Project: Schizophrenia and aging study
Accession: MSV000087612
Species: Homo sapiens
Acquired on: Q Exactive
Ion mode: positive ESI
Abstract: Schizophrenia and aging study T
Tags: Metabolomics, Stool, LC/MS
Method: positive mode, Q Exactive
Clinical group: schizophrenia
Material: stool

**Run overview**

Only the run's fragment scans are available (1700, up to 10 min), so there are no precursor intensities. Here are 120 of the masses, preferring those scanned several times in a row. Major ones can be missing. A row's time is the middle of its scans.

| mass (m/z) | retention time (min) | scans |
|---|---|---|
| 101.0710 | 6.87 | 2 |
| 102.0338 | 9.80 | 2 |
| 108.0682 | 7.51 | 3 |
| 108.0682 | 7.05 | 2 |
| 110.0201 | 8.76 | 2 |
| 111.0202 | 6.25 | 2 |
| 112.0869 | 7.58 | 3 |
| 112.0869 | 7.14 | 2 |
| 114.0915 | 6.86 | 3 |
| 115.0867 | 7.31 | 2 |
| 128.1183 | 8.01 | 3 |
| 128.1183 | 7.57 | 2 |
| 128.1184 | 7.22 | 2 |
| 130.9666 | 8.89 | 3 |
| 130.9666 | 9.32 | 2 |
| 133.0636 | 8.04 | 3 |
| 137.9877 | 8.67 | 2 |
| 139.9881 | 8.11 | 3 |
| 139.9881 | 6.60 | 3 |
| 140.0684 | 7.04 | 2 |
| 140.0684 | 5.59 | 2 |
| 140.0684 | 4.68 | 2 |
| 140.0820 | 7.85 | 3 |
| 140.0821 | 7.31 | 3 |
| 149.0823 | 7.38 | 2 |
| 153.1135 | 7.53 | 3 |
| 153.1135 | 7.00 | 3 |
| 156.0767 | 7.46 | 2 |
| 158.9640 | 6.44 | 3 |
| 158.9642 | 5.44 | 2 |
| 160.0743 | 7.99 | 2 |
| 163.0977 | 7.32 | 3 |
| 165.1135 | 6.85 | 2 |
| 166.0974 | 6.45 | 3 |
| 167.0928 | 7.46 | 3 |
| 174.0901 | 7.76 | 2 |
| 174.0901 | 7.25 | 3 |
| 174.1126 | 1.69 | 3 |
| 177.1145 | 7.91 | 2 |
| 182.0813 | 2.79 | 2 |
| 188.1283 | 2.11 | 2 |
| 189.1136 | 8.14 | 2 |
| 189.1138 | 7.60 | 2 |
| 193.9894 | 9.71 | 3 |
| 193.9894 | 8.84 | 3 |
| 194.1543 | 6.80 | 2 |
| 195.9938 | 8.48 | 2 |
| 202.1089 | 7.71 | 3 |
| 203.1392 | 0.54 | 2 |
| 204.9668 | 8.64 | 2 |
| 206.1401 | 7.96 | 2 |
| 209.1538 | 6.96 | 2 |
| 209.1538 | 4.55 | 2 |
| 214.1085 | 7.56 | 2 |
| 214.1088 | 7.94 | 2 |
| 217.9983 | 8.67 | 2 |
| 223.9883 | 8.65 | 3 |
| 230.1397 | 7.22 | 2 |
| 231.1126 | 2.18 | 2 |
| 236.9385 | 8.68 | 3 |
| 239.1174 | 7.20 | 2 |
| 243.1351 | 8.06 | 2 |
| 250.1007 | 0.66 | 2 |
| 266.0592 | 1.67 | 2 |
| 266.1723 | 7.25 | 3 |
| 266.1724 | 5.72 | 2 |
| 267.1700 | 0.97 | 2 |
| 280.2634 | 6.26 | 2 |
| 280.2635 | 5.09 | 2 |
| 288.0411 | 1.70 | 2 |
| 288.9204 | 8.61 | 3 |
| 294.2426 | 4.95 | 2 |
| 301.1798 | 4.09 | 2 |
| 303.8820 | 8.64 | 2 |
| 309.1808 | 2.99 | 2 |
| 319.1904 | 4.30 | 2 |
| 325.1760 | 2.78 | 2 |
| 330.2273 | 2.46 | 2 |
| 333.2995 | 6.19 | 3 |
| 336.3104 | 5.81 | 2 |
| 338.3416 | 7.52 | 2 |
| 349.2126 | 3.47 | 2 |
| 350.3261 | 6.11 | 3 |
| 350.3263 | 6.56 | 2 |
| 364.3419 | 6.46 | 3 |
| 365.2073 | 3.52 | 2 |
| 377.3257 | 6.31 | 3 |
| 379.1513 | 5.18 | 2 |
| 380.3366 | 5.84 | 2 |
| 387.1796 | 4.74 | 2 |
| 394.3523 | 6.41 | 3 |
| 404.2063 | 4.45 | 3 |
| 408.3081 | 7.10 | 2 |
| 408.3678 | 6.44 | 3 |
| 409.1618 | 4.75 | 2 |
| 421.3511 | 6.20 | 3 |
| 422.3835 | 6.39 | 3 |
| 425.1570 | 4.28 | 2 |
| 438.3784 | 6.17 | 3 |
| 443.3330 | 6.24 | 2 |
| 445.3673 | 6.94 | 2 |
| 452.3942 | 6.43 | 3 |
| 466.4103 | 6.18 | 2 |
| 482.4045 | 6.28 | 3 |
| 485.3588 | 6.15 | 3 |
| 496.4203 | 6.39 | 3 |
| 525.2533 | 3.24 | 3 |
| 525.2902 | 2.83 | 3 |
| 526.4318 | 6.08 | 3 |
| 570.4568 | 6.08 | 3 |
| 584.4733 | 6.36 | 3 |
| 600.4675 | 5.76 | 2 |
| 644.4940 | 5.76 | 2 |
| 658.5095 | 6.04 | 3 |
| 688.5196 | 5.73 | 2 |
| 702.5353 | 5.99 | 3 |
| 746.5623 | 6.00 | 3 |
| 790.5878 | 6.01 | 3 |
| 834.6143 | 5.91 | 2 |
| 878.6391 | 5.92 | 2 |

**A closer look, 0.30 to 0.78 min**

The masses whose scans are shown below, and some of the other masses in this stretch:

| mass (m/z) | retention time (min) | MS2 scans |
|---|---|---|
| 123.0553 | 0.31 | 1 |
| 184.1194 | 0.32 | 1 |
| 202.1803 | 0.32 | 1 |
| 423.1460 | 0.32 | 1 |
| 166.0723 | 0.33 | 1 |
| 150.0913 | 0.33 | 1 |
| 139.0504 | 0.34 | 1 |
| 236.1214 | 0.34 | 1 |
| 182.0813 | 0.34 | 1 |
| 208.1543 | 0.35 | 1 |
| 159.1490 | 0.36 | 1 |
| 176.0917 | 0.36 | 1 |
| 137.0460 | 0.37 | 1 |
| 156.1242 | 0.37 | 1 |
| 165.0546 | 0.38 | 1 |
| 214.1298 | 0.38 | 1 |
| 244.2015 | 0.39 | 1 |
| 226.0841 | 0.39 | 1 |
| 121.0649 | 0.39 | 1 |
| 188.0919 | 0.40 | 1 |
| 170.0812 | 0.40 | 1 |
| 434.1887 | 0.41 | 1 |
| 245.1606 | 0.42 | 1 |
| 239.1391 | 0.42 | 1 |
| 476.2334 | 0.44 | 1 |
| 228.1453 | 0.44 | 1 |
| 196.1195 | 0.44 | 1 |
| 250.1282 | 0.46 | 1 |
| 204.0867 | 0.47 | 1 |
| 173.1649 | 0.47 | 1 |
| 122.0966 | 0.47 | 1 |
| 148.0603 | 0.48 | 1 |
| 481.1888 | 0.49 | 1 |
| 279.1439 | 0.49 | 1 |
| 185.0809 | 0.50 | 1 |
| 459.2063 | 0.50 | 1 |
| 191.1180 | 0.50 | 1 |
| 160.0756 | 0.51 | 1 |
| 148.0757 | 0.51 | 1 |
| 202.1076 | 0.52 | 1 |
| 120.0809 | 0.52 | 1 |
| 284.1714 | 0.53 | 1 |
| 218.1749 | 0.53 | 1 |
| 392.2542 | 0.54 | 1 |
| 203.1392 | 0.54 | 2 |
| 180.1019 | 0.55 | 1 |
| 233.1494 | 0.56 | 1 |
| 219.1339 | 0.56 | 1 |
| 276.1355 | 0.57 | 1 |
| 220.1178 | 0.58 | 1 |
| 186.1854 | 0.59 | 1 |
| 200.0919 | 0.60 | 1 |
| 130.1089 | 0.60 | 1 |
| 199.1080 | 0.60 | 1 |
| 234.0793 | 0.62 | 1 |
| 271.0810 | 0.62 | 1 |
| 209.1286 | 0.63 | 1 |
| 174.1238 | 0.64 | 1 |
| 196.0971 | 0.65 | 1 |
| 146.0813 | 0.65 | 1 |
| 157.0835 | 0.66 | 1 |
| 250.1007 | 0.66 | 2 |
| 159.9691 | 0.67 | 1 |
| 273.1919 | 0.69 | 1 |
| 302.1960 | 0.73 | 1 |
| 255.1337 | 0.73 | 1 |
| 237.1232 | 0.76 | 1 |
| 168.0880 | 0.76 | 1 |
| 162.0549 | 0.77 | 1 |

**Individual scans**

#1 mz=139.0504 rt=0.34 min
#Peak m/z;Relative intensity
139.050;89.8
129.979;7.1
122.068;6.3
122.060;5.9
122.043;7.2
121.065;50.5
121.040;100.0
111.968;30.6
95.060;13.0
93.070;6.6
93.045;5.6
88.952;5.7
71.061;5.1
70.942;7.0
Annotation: C6H7N2O2+; most likely C6H6N2O2 as [M+H]+. No structure assigned. This scan alone may not settle the call.
Fragment ions:
- 139.050: C6H7N2O2+ precursor
- 121.040: C6H5N2O+ (H2O lost)
- 95.060: C5H7N2+ (CO2 lost)
- 93.045: C5H5N2+ (CH2O2 lost)
Candidates for C6H6N2O2 [M+H]+, with the chance of each:
- Urocanic acid, O=C(O)C=Cc1cnc[nH]1: 0.34
- 2-aminonicotinic acid, Nc1ncccc1C(=O)O: 0.12
- other: 0.54

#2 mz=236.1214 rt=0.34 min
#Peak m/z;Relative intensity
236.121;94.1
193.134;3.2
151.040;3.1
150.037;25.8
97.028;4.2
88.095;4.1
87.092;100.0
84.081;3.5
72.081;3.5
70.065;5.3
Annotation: C12H18N3S+; most likely C12H17N3S as [M+H]+. No structure assigned.
Fragment ions:
- 236.121: C12H18N3S+ precursor
- 150.037: C8H8NS+ (C4H10N2 lost)
- 87.092: C4H11N2+
- 70.065: C4H8N+
Candidates for C12H17N3S [M+H]+, with the chance of each:
- N-(2-methylphenyl)piperazine-1-carbothioamide, Cc1ccccc1NC(=S)N1CCNCC1: 0.05
- N-(3-methylphenyl)piperazine-1-carbothioamide, Cc1cccc(NC(=S)N2CCNCC2)c1: 0.05
- other: 0.90

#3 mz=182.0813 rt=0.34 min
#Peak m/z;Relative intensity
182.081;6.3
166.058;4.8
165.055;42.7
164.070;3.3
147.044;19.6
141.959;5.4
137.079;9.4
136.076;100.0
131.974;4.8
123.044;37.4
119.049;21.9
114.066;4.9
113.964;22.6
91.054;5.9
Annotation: Tyrosine, C9H11NO3, [M+H]+, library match (level 2). SMILES NC(Cc1ccc(O)cc1)C(=O)O.
Fragment ions:
- 182.081: C9H12NO3+ precursor
- 165.055: C9H9O3+ (NH3 lost)
- 147.044: C9H7O2+ (H2O + NH3 lost)
- 136.076: C8H10NO+ (CH2O2 lost)
- 123.044: C7H7O2+ (C2H5NO lost)
- 119.049: C8H7O+ (CH5NO2 lost)
- 91.054: C7H7+ (C2H5NO3 lost)

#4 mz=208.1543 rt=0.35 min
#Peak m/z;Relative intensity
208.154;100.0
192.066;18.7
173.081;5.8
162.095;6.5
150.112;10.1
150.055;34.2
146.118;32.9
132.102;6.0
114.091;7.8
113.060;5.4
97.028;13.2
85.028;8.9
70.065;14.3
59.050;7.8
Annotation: Composition C9H22NO4+; not identified further. This scan alone may not settle the call.
Fragment ions:
- 208.154: C9H22NO4+ precursor
- 150.112: C6H16NO3+ (C3H6O lost)
- 146.118: C7H16NO2+ (C2H6O2 lost)
- 132.102: C6H14NO2+ (C3H8O2 lost)
- 114.091: C6H12NO+
- 113.060: C6H9O2+
- 97.028: C5H5O2+
- 85.028: C4H5O2+
- 70.065: C4H8N+
- 59.050: C3H7O+

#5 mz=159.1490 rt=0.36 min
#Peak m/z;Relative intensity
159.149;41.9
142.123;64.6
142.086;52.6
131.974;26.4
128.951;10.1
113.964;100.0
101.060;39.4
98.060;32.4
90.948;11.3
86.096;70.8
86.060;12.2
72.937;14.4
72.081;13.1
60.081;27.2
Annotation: C3:0 Cadaverine, CCC(=O)NCCCCCN; C8H18N2O, [M+H]+. No standard was run. Much of the strong signal is not assigned to this ion.

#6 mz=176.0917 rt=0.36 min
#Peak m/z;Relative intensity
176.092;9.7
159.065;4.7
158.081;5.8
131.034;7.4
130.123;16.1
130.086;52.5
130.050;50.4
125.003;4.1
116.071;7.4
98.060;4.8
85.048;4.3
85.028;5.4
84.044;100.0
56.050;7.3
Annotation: [M+H]+ of C7H13NO4, probably Poly(gamma-ethyl L-glutamate), CCOC(=O)CCC(N)C(=O)O.
Fragment ions:
- 176.092: C7H14NO4+ precursor
- 159.065: C7H11O4+ (NH3 lost)
- 158.081: C7H12NO3+ (H2O lost)
- 131.034: C5H7O4+ (C2H7N lost)
- 130.086: C6H12NO2+ (CH2O2 lost)
- 130.050: C5H8NO3+ (C2H6O lost)
- 116.071: C5H10NO2+ (C2H4O2 lost)
- 98.060: C5H8NO+ (C2H6O3 lost)
- 85.028: C4H5O2+ (C3H9NO2 lost)
- 84.044: C4H6NO+ (C3H8O3 lost)
- 56.050: C3H6N+
Candidates for C7H13NO4 [M+H]+, with the chance of each:
- Poly(gamma-ethyl L-glutamate), CCOC(=O)CCC(N)C(=O)O: 0.74
- other: 0.26

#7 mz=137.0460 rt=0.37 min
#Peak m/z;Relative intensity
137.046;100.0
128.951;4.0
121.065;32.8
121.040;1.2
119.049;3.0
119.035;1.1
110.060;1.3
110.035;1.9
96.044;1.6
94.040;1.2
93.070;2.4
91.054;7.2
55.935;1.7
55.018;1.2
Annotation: Composition C5H5N4O+; not identified further.

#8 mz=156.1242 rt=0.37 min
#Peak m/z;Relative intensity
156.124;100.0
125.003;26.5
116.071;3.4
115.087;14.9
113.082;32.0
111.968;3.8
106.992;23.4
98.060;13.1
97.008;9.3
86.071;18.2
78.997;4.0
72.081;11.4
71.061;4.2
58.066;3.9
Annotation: Fragments with one fitting formula: 115.087 C5H11N2O+, 113.082 C4H9N4+, 98.060 C5H8NO+, 86.071 C3H8N3+, 71.061 C3H7N2+. No confident formula. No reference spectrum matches.

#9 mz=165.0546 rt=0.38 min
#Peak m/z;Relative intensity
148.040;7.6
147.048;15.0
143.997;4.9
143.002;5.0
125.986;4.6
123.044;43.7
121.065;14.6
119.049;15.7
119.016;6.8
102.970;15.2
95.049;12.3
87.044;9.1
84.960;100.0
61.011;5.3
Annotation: Appears at about the same time as scan 3, and the two masses fit one molecule, C9H11NO3, as [M+H]+ there and [M+H-NH3]+ here. So this ion is probably C9H9O3+.

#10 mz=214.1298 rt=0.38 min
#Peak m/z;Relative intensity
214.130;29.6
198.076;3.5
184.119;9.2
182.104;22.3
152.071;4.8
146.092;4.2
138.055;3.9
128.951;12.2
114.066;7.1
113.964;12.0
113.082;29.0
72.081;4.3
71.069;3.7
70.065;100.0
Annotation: Composition C8H16N5O2+; not identified further.
Fragment ions:
- 214.130: C8H16N5O2+ precursor
- 184.119: C7H14N5O+ (CH2O lost)
- 182.104: C7H12N5O+ (CH4O lost)
- 146.092: C5H12N3O2+ (C3H4N2 lost)
- 114.066: C4H8N3O+
- 113.082: C4H9N4+
- 72.081: C4H10N+
- 70.065: C4H8N+

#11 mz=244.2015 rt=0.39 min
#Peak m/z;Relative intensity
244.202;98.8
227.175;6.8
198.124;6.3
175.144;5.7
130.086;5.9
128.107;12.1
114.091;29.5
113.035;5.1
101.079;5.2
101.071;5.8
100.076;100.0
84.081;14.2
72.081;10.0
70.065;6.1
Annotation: C12H26N3O2+; most likely C12H25N3O2 as [M+H]+. No structure assigned. Class: Carboxylic acids and derivatives.
Fragment ions:
- 244.202: C12H26N3O2+ precursor
- 227.175: C12H23N2O2+ (NH3 lost)
- 175.144: C8H19N2O2+ (C4H7N lost)
- 130.086: C6H12NO2+
- 128.107: C7H14NO+
- 114.091: C6H12NO+
- 113.035: C4H5N2O2+
- 101.071: C4H9N2O+
- 100.076: C5H10NO+
- 84.081: C5H10N+
- 72.081: C4H10N+
- 70.065: C4H8N+
Candidates for C12H25N3O2 [M+H]+, with the chance of each:
- CCC(=O)NCCCCNCCCNC(C)=O (in silico): 0.17
- CCC(=O)NCCCNCCCCNC(C)=O (in silico): 0.04
- other: 0.79

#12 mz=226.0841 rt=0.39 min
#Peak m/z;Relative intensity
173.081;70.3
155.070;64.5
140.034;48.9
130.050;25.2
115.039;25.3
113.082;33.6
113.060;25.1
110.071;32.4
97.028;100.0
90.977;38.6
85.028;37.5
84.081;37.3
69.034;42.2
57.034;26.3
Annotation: Fragments with one fitting formula: 173.081 C8H13O4+, 155.070 C8H11O3+, 140.034 C6H6NO3+, 130.050 C5H8NO3+, 115.039 C5H7O3+, 113.082 C4H9N4+, 113.060 C6H9O2+, 110.071 C5H8N3+, 97.028 C5H5O2+, 85.028 C4H5O2+, 84.081 C5H10N+, 69.034 C4H5O+, 57.034 C3H5O+. Often a marker: 110.071 (histidine immonium), 84.081 (lysine or pipecolate immonium); isomers are possible. No confident formula. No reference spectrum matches.

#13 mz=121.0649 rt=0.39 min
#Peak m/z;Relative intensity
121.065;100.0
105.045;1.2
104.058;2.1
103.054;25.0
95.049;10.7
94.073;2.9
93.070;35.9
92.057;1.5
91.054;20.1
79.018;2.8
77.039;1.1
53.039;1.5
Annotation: Composition C8H9O+; not identified further.
Fragment ions:
- 121.065: C8H9O+ precursor
- 103.054: C8H7+ (H2O lost)
- 95.049: C6H7O+ (C2H2 lost)
- 93.070: C7H9+ (CO lost)
- 91.054: C7H7+ (CH2O lost)
- 79.018: C5H3O+ (C3H6 lost)
- 53.039: C4H5+ (C4H4O lost)

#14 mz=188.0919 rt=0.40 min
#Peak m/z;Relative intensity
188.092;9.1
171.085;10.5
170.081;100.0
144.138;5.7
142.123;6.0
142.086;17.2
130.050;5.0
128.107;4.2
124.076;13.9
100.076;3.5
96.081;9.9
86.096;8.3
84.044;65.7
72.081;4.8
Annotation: Composition C8H14NO4+; not identified further. Class: Carboxylic acids and derivatives.
Fragment ions:
- 188.092: C8H14NO4+ precursor
- 170.081: C8H12NO3+ (H2O lost)
- 142.086: C7H12NO2+ (CH2O2 lost)
- 130.050: C5H8NO3+ (C3H6O lost)
- 124.076: C7H10NO+ (CH2O2 + H2O lost)
- 96.081: C6H10N+ (C2H4O4 lost)
- 86.096: C5H12N+
- 84.044: C4H6NO+
- 72.081: C4H10N+

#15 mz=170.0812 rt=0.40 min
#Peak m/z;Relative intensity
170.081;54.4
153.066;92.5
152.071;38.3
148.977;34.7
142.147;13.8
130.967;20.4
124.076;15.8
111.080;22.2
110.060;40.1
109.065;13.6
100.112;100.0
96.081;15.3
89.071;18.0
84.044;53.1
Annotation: Composition C8H12NO3+; not identified further.

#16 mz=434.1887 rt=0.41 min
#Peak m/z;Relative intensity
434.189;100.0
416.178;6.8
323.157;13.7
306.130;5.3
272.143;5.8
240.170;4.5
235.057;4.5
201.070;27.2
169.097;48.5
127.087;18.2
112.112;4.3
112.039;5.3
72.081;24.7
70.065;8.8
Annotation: C17H32N5O4S2+; most likely C17H31N5O4S2 as [M+H]+. No structure assigned. Class: Carboxylic acids and derivatives.
Fragment ions:
- 434.189: C17H32N5O4S2+ precursor
- 416.178: C17H30N5O3S2+ (H2O lost)
- 323.157: C12H27N4O2S2+
- 306.130: C12H24N3O2S2+
- 272.143: C12H22N3O2S+
- 240.170: C12H22N3O2+
- 169.097: C8H13N2O2+
- 127.087: C6H11N2O+
- 112.112: C7H14N+
- 112.039: C5H6NO2+
- 72.081: C4H10N+
- 70.065: C4H8N+

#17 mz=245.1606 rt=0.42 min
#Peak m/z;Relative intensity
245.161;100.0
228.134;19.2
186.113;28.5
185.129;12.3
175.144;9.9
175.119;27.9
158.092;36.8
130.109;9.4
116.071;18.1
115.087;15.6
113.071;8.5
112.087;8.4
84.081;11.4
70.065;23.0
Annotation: Neutral formula C10H20N4O3 ([M+H]+); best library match C4:0 N-Acyl Arginine, SMILES CCCC(=O)NC(CCCN=C(N)N)C(=O)O.
Fragment ions:
- 245.161: C10H21N4O3+ precursor
- 228.134: C10H18N3O3+ (NH3 lost)
- 186.113: C9H16NO3+ from *CCCC(NC(=O)CCC)C(=O)O
- 185.129: C9H17N2O2+ (CH4N2O lost)
- 175.119: C6H15N4O2+ from *NC(CCCN=C(N)N)C(=O)O
- 158.092: C6H12N3O2+ from *C(CCCN=C(N)N)C(=O)O
- 116.071: C5H10NO2+
- 115.087: C5H11N2O+
- 113.071: C5H9N2O+
- 112.087: C5H10N3+
- 70.065: C4H8N+

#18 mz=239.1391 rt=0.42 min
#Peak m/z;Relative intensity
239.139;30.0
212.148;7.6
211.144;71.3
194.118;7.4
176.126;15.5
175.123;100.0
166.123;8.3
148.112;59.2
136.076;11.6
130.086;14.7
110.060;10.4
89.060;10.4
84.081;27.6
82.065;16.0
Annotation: Tentative composition C12H19N2O3+.
Fragment ions:
- 239.139: C12H19N2O3+ precursor
- 211.144: C11H19N2O2+ (CO lost)
- 194.118: C11H16NO2+ (CH3NO lost)
- 175.123: C11H15N2+ (CH2O2 + H2O lost)
- 166.123: C10H16NO+ (C2H3NO2 lost)
- 148.112: C10H14N+ (C2H5NO3 lost)
- 136.076: C8H10NO+
- 130.086: C6H12NO2+
- 110.060: C6H8NO+
- 84.081: C5H10N+
- 82.065: C5H8N+
Candidates for C12H18N2O3 [M+H]+, with the chance of each:
- 2-amino-6-(2-formyl-5-methylpyrrol-1-yl)hexanoic acid, Cc1ccc(C=O)n1CCCCC(N)C(=O)O (in silico): 0.19
- other: 0.81

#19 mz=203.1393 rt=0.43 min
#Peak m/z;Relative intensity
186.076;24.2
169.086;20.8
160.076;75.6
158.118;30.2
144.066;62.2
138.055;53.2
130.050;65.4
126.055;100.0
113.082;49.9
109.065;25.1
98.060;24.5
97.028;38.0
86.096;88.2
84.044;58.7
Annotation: Tentative composition C9H19N2O3+.
Fragment ions:
- 158.118: C8H16NO2+ (CH3NO lost)
- 144.066: C6H10NO3+ (C3H9N lost)
- 130.050: C5H8NO3+ (C4H11N lost)
- 126.055: C6H8NO2+
- 109.065: C7H9O+
- 98.060: C5H8NO+
- 97.028: C5H5O2+
- 86.096: C5H12N+
- 84.044: C4H6NO+

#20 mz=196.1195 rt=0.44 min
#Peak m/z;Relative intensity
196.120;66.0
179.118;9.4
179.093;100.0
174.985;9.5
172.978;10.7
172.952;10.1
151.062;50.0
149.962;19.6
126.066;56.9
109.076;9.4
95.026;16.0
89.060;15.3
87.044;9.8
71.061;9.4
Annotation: Tentative composition C8H14N5O+. This ion alone may not settle the call.
Fragment ions:
- 196.120: C8H14N5O+ precursor
- 179.093: C8H11N4O+ (NH3 lost)
- 151.062: C6H7N4O+ (C2H7N lost)
- 126.066: C5H8N3O+ (C3H6N2 lost)
- 109.076: C6H9N2+ (C2H5N3O lost)
- 71.061: C3H7N2+

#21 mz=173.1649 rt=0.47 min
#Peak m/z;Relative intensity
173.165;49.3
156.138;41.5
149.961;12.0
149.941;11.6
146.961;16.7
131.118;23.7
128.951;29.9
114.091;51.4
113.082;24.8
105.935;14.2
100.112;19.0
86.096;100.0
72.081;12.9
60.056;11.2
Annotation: C9H21N2O+; most likely C9H20N2O as [M+H]+. No structure assigned.
Fragment ions:
- 173.165: C9H21N2O+ precursor
- 156.138: C9H18NO+ (NH3 lost)
- 131.118: C6H15N2O+ (C3H6 lost)
- 114.091: C6H12NO+ (C3H9N lost)
- 100.112: C6H14N+ (C3H7NO lost)
- 86.096: C5H12N+ (C4H9NO lost)
- 72.081: C4H10N+

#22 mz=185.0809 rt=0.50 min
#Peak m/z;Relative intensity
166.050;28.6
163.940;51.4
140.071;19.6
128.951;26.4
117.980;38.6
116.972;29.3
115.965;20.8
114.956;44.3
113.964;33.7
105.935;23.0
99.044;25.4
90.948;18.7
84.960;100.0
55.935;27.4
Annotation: C9H13O4+; most likely C9H12O4 as [M+H]+. No structure assigned. Much of the strong signal is not assigned to this ion.

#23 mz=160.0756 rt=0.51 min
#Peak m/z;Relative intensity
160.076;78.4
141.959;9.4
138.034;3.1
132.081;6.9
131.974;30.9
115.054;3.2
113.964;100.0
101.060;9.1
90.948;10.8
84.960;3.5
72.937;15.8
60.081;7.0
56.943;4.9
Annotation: Tentative composition C10H10NO+. Possibly formed in the source. Much of the strong signal is not assigned to this ion.

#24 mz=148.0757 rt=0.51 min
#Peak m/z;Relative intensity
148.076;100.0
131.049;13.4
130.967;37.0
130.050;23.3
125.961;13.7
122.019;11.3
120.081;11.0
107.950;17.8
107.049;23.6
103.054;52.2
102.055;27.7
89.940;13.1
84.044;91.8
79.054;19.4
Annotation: Composition C9H10NO+; not identified further. Possibly formed in the source.
Fragment ions:
- 148.076: C9H10NO+ precursor
- 131.049: C9H7O+ (NH3 lost)
- 120.081: C8H10N+ (CO lost)
- 107.049: C7H7O+ (C2H3N lost)
- 103.054: C8H7+ (CH3NO lost)
- 84.044: C4H6NO+ (C5H4 lost)
- 79.054: C6H7+ (C3H3NO lost)

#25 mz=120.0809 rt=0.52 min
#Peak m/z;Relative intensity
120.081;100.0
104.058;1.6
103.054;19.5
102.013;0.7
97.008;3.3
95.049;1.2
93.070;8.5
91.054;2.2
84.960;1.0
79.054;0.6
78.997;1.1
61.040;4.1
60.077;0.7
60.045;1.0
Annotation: Composition C8H10N+; not identified further.
Fragment ions:
- 120.081: C8H10N+ precursor
- 103.054: C8H7+ (NH3 lost)
- 93.070: C7H9+ (HCN lost)
- 91.054: C7H7+ (CH3N lost)

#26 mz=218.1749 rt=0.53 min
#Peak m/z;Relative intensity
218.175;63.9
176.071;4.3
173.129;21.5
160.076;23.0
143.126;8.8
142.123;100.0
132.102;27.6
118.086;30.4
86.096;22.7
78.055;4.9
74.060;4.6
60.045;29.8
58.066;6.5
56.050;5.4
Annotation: C11H24NO3+; most likely C11H23NO3 as [M+H]+. No structure assigned.
Fragment ions:
- 218.175: C11H24NO3+ precursor
- 142.123: C8H16NO+ (C3H8O2 lost)
- 132.102: C6H14NO2+ (C5H10O lost)
- 118.086: C5H12NO2+
- 86.096: C5H12N+
- 78.055: C2H8NO2+
- 74.060: C3H8NO+
- 60.045: C2H6NO+
- 58.066: C3H8N+
- 56.050: C3H6N+

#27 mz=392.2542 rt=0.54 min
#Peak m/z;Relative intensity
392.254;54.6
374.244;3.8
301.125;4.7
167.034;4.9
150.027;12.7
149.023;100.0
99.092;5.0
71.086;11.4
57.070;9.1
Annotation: Tentative composition C21H34N3O4+. This spectrum alone may not be enough to confirm it.
Fragment ions:
- 392.254: C21H34N3O4+ precursor
- 167.034: C8H7O4+
- 149.023: C8H5O3+
- 99.092: C5H11N2+
- 71.086: C5H11+
- 57.070: C4H9+
Candidates for C21H33N3O4 [M+H]+, with the chance of each:
- CC(C)(C)C(=O)Nc1cc(NC(=O)C(C)(C)C)c(O)c(NC(=O)C(C)(C)C)c1 (in silico): 0.11
- other: 0.89

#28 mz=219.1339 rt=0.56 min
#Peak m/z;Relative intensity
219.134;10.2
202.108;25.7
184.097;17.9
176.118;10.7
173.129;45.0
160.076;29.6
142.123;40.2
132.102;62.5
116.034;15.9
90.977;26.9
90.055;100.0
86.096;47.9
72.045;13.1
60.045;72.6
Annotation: C9H19N2O4+; most likely C9H18N2O4 as [M+H]+. No structure assigned. Class: Carboxylic acids and derivatives.
Fragment ions:
- 219.134: C9H19N2O4+ precursor
- 202.108: C9H16NO4+ (NH3 lost)
- 184.097: C9H14NO3+ (H2O + NH3 lost)
- 173.129: C8H17N2O2+ (CH2O2 lost)
- 142.123: C8H16NO+ (CH3NO3 lost)
- 132.102: C6H14NO2+ (C3H5NO2 lost)
- 116.034: C4H6NO3+
- 90.055: C3H8NO2+
- 86.096: C5H12N+
- 72.045: C3H6NO+
- 60.045: C2H6NO+
Candidates for C9H18N2O4 [M+H]+, with the chance of each:
- Pantothenamide, CC(C)(CO)C(O)C(=O)NCCC(N)=O: 0.47
- CC(C)(CN)C(O)C(=O)NCCC(=O)O: 0.04
- other: 0.49

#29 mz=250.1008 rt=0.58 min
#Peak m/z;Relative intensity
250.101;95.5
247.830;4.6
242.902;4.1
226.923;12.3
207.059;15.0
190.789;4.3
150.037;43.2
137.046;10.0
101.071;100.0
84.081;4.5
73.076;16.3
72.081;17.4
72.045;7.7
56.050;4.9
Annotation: C12H16N3OS+ fits the precursor's mass; [M+H]+ of C12H15N3OS. Structure not assigned.
Fragment ions:
- 250.101: C12H16N3OS+ precursor
- 207.059: C10H11N2OS+ (C2H5N lost)
- 150.037: C8H8NS+
- 101.071: C4H9N2O+
- 84.081: C5H10N+
- 73.076: C3H9N2+
- 72.081: C4H10N+
- 72.045: C3H6NO+
- 56.050: C3H6N+

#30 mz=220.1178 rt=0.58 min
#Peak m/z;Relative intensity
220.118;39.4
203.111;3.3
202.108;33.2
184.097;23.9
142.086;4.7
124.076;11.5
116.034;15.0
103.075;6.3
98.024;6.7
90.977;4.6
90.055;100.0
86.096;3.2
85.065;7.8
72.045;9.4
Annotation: [M+H]+, C9H17NO5, CC(C)(CO)C(O)C(=O)NCCC(=O)O, pantothenic acid [level 2].
Fragment ions:
- 220.118: C9H18NO5+ precursor
- 202.108: C9H16NO4+ (H2O lost)
- 184.097: C9H14NO3+ (2 H2O lost)
- 142.086: C7H12NO2+ (C2H6O3 lost)
- 124.076: C7H10NO+
- 116.034: C4H6NO3+ from *C(=O)NCCC(=O)O
- 103.075: C5H11O2+ from *C(O)C(C)(C)CO
- 98.024: C4H4NO2+
- 90.055: C3H8NO2+
- 86.096: C5H12N+
- 85.065: C5H9O+
- 72.045: C3H6NO+

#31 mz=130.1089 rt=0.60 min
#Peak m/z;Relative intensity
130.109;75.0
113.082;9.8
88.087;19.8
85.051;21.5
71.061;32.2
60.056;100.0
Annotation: C4H12N5+; most likely C4H11N5 as [M+H]+. No structure assigned. Class: Organonitrogen compounds.
Fragment ions:
- 130.109: C4H12N5+ precursor
- 113.082: C4H9N4+ (NH3 lost)
- 88.087: C3H10N3+ (CH2N2 lost)
- 71.061: C3H7N2+ (CH5N3 lost)

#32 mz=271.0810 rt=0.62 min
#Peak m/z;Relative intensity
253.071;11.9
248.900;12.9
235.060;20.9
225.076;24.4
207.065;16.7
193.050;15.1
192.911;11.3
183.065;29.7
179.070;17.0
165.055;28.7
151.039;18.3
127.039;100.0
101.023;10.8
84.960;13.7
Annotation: Composition C12H15O7+; not identified further.
Fragment ions:
- 253.071: C12H13O6+ (H2O lost)
- 235.060: C12H11O5+ (2 H2O lost)
- 225.076: C11H13O5+ (CH2O2 lost)
- 207.065: C11H11O4+ (CH2O2 + H2O lost)
- 193.050: C10H9O4+ (C2H6O3 lost)
- 183.065: C9H11O4+ (C3H4O3 lost)
- 179.070: C10H11O3+ (C2H4O4 lost)
- 165.055: C9H9O3+
- 151.039: C8H7O3+
- 127.039: C6H7O3+
- 101.023: C4H5O3+

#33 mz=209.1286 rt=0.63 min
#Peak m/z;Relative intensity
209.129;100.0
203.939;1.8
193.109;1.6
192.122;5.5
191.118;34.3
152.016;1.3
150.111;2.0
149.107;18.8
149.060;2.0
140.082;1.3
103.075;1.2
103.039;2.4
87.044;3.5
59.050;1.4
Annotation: Composition C11H17N2O2+; not identified further.
Fragment ions:
- 209.129: C11H17N2O2+ precursor
- 191.118: C11H15N2O+ (H2O lost)
- 149.107: C9H13N2+ (C2H4O2 lost)
- 149.060: C9H9O2+ (C2H8N2 lost)
- 87.044: C4H7O2+

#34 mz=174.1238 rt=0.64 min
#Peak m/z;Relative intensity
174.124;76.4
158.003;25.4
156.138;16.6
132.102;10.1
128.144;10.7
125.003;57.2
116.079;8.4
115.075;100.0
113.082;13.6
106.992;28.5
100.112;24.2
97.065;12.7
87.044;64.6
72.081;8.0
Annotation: C7H16N3O2+; most likely C7H15N3O2 as [M+H]+. No structure assigned.
Fragment ions:
- 174.124: C7H16N3O2+ precursor
- 132.102: C6H14NO2+ (CH2N2 lost)
- 115.075: C6H11O2+ (CH5N3 lost)
- 100.112: C6H14N+ (CH2N2O2 lost)
- 97.065: C6H9O+ (CH7N3O lost)
- 87.044: C4H7O2+ (C3H9N3 lost)
- 72.081: C4H10N+

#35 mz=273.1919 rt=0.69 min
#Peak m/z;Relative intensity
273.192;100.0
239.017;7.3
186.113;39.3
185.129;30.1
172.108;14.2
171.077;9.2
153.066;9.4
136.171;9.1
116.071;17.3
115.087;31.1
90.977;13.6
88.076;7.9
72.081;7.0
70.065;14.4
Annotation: C12H25N4O3+; most likely C12H24N4O3 as [M+H]+. No structure assigned.
Fragment ions:
- 273.192: C12H25N4O3+ precursor
- 186.113: C9H16NO3+ (C3H9N3 lost)
- 185.129: C9H17N2O2+ (C3H8N2O lost)
- 172.108: C7H14N3O2+
- 171.077: C7H11N2O3+
- 116.071: C5H10NO2+
- 115.087: C5H11N2O+
- 88.076: C4H10NO+
- 72.081: C4H10N+
- 70.065: C4H8N+
Candidates for C12H24N4O3 [M+H]+, with the chance of each:
- CCCC(=O)NC(CCCNC(=NC)NC)C(=O)O: 0.29
- other: 0.71

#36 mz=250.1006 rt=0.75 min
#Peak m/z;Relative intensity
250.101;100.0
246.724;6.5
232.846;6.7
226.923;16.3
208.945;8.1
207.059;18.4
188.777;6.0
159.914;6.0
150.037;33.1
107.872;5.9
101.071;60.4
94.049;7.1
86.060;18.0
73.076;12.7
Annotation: Fragments with one fitting formula: 86.060 C4H8NO+, 73.076 C3H9N2+. Candidate ion formulas, none certain: C12H16N3OS+, score 0.39. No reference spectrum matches.

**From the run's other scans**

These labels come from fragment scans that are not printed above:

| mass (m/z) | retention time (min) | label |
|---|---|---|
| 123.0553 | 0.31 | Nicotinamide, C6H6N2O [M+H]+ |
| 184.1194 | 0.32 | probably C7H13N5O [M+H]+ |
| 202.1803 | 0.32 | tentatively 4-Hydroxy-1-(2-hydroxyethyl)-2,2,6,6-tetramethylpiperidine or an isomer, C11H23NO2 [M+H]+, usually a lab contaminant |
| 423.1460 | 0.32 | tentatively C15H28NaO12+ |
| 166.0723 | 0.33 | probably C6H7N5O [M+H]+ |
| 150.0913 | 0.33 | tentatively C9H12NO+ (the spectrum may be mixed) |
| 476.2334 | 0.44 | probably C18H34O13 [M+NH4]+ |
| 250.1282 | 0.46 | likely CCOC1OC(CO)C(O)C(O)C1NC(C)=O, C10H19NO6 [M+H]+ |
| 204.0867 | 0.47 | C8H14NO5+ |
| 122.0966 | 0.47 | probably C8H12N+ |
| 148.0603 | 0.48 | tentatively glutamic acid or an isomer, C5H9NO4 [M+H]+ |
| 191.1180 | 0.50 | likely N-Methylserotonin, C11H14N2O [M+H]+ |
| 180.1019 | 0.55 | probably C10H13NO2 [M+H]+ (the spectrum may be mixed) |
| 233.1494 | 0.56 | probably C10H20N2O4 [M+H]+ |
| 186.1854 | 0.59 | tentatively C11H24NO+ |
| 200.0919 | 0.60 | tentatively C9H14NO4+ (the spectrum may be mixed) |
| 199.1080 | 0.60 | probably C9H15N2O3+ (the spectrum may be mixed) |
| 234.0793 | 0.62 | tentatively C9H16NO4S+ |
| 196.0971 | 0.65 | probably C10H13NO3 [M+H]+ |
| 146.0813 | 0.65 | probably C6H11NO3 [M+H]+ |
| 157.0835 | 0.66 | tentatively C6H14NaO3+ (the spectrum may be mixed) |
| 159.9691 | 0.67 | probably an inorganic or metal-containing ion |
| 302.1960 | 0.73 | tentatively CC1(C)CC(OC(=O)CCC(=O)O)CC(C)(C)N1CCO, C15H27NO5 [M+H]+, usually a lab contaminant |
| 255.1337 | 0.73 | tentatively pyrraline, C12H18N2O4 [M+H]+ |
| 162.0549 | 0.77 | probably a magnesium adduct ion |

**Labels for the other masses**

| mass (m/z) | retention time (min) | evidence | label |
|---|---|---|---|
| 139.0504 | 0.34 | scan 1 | probably C6H6N2O2 [M+H]+ |
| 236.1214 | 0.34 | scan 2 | probably C12H17N3S [M+H]+ |
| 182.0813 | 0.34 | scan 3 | putatively Tyrosine, C9H11NO3 [M+H]+ |
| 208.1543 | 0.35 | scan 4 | probably C9H22NO4+ |
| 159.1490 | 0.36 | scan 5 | likely C3:0 Cadaverine, C8H18N2O [M+H]+ (the spectrum may be mixed) |
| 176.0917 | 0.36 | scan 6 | likely Poly(gamma-ethyl L-glutamate), C7H13NO4 [M+H]+ |
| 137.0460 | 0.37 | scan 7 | probably C5H5N4O+ |
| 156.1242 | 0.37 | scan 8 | unknown |
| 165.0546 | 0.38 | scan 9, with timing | probably [M+H-NH3]+ of the molecule that gives 182.0813 (putatively Tyrosine) |
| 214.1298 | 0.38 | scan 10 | C8H16N5O2+ |
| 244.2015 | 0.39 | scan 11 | probably C12H25N3O2 [M+H]+ |
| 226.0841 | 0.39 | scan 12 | unknown |
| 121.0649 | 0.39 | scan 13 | C8H9O+ |
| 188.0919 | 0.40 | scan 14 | C8H14NO4+ |
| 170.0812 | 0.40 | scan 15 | probably C8H12NO3+ |
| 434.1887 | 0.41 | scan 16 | probably C17H31N5O4S2 [M+H]+ |
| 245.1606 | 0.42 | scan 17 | putatively C4:0 N-Acyl Arginine, C10H20N4O3 [M+H]+ |
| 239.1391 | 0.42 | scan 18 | tentatively C12H19N2O3+ |
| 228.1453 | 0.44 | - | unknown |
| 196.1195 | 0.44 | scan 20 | tentatively C8H14N5O+ |
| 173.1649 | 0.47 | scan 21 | probably C9H20N2O [M+H]+ |
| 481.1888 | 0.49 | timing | probably [M+Na]+ of the molecule that gives 476.2334 (C18H34O13) |
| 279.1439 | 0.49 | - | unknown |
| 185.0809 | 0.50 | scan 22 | probably C9H12O4 [M+H]+ (the spectrum may be mixed) |
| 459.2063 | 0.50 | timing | probably [M+H]+ of the molecule that gives 476.2334 (C18H34O13) |
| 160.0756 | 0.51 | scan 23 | tentatively C10H10NO+ (the spectrum may be mixed) |
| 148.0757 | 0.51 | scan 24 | C9H10NO+ |
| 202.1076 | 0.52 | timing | probably [M+H-H2O]+ of the molecule that gives 220.1178 (putatively pantothenic acid) |
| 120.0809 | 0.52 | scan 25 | C8H10N+ |
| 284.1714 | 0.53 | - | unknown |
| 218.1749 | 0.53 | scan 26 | probably C11H23NO3 [M+H]+ |
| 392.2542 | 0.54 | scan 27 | tentatively C21H34N3O4+ |
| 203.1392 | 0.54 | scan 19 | tentatively C9H19N2O3+ |
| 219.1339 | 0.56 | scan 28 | probably C9H18N2O4 [M+H]+ |
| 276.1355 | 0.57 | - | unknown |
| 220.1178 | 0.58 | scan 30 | putatively pantothenic acid, C9H17NO5 [M+H]+ |
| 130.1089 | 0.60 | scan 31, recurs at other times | probably C4H11N5 [M+H]+ (perhaps background, or a peak's tail) |
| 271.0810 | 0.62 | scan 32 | C12H15O7+ |
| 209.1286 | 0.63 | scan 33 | C11H17N2O2+ |
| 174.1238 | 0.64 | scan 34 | probably C7H15N3O2 [M+H]+ |
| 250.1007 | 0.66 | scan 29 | probably C12H15N3OS [M+H]+ |
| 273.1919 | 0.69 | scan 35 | probably C12H24N4O3 [M+H]+ |
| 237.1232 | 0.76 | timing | probably [M+H-H2O]+ of the molecule that gives 255.1337 (tentatively pyrraline) |
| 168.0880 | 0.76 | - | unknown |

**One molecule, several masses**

- At 0.34 min, 2 masses probably come from one molecule, putatively Tyrosine (C9H11NO3): 182.0813 [M+H]+ and 165.0546 [M+H-NH3]+.
- At 0.44 min, 3 masses probably come from one molecule, C18H34O13: 476.2334 [M+NH4]+, 459.2063 [M+H]+ and 481.1888 [M+Na]+.
- At 0.58 min, 2 masses probably come from one molecule, putatively pantothenic acid (C9H17NO5): 220.1178 [M+H]+ and 202.1076 [M+H-H2O]+.
- At 0.73 min, 2 masses probably come from one molecule, tentatively pyrraline (C12H18N2O4): 255.1337 [M+H]+ and 237.1232 [M+H-H2O]+.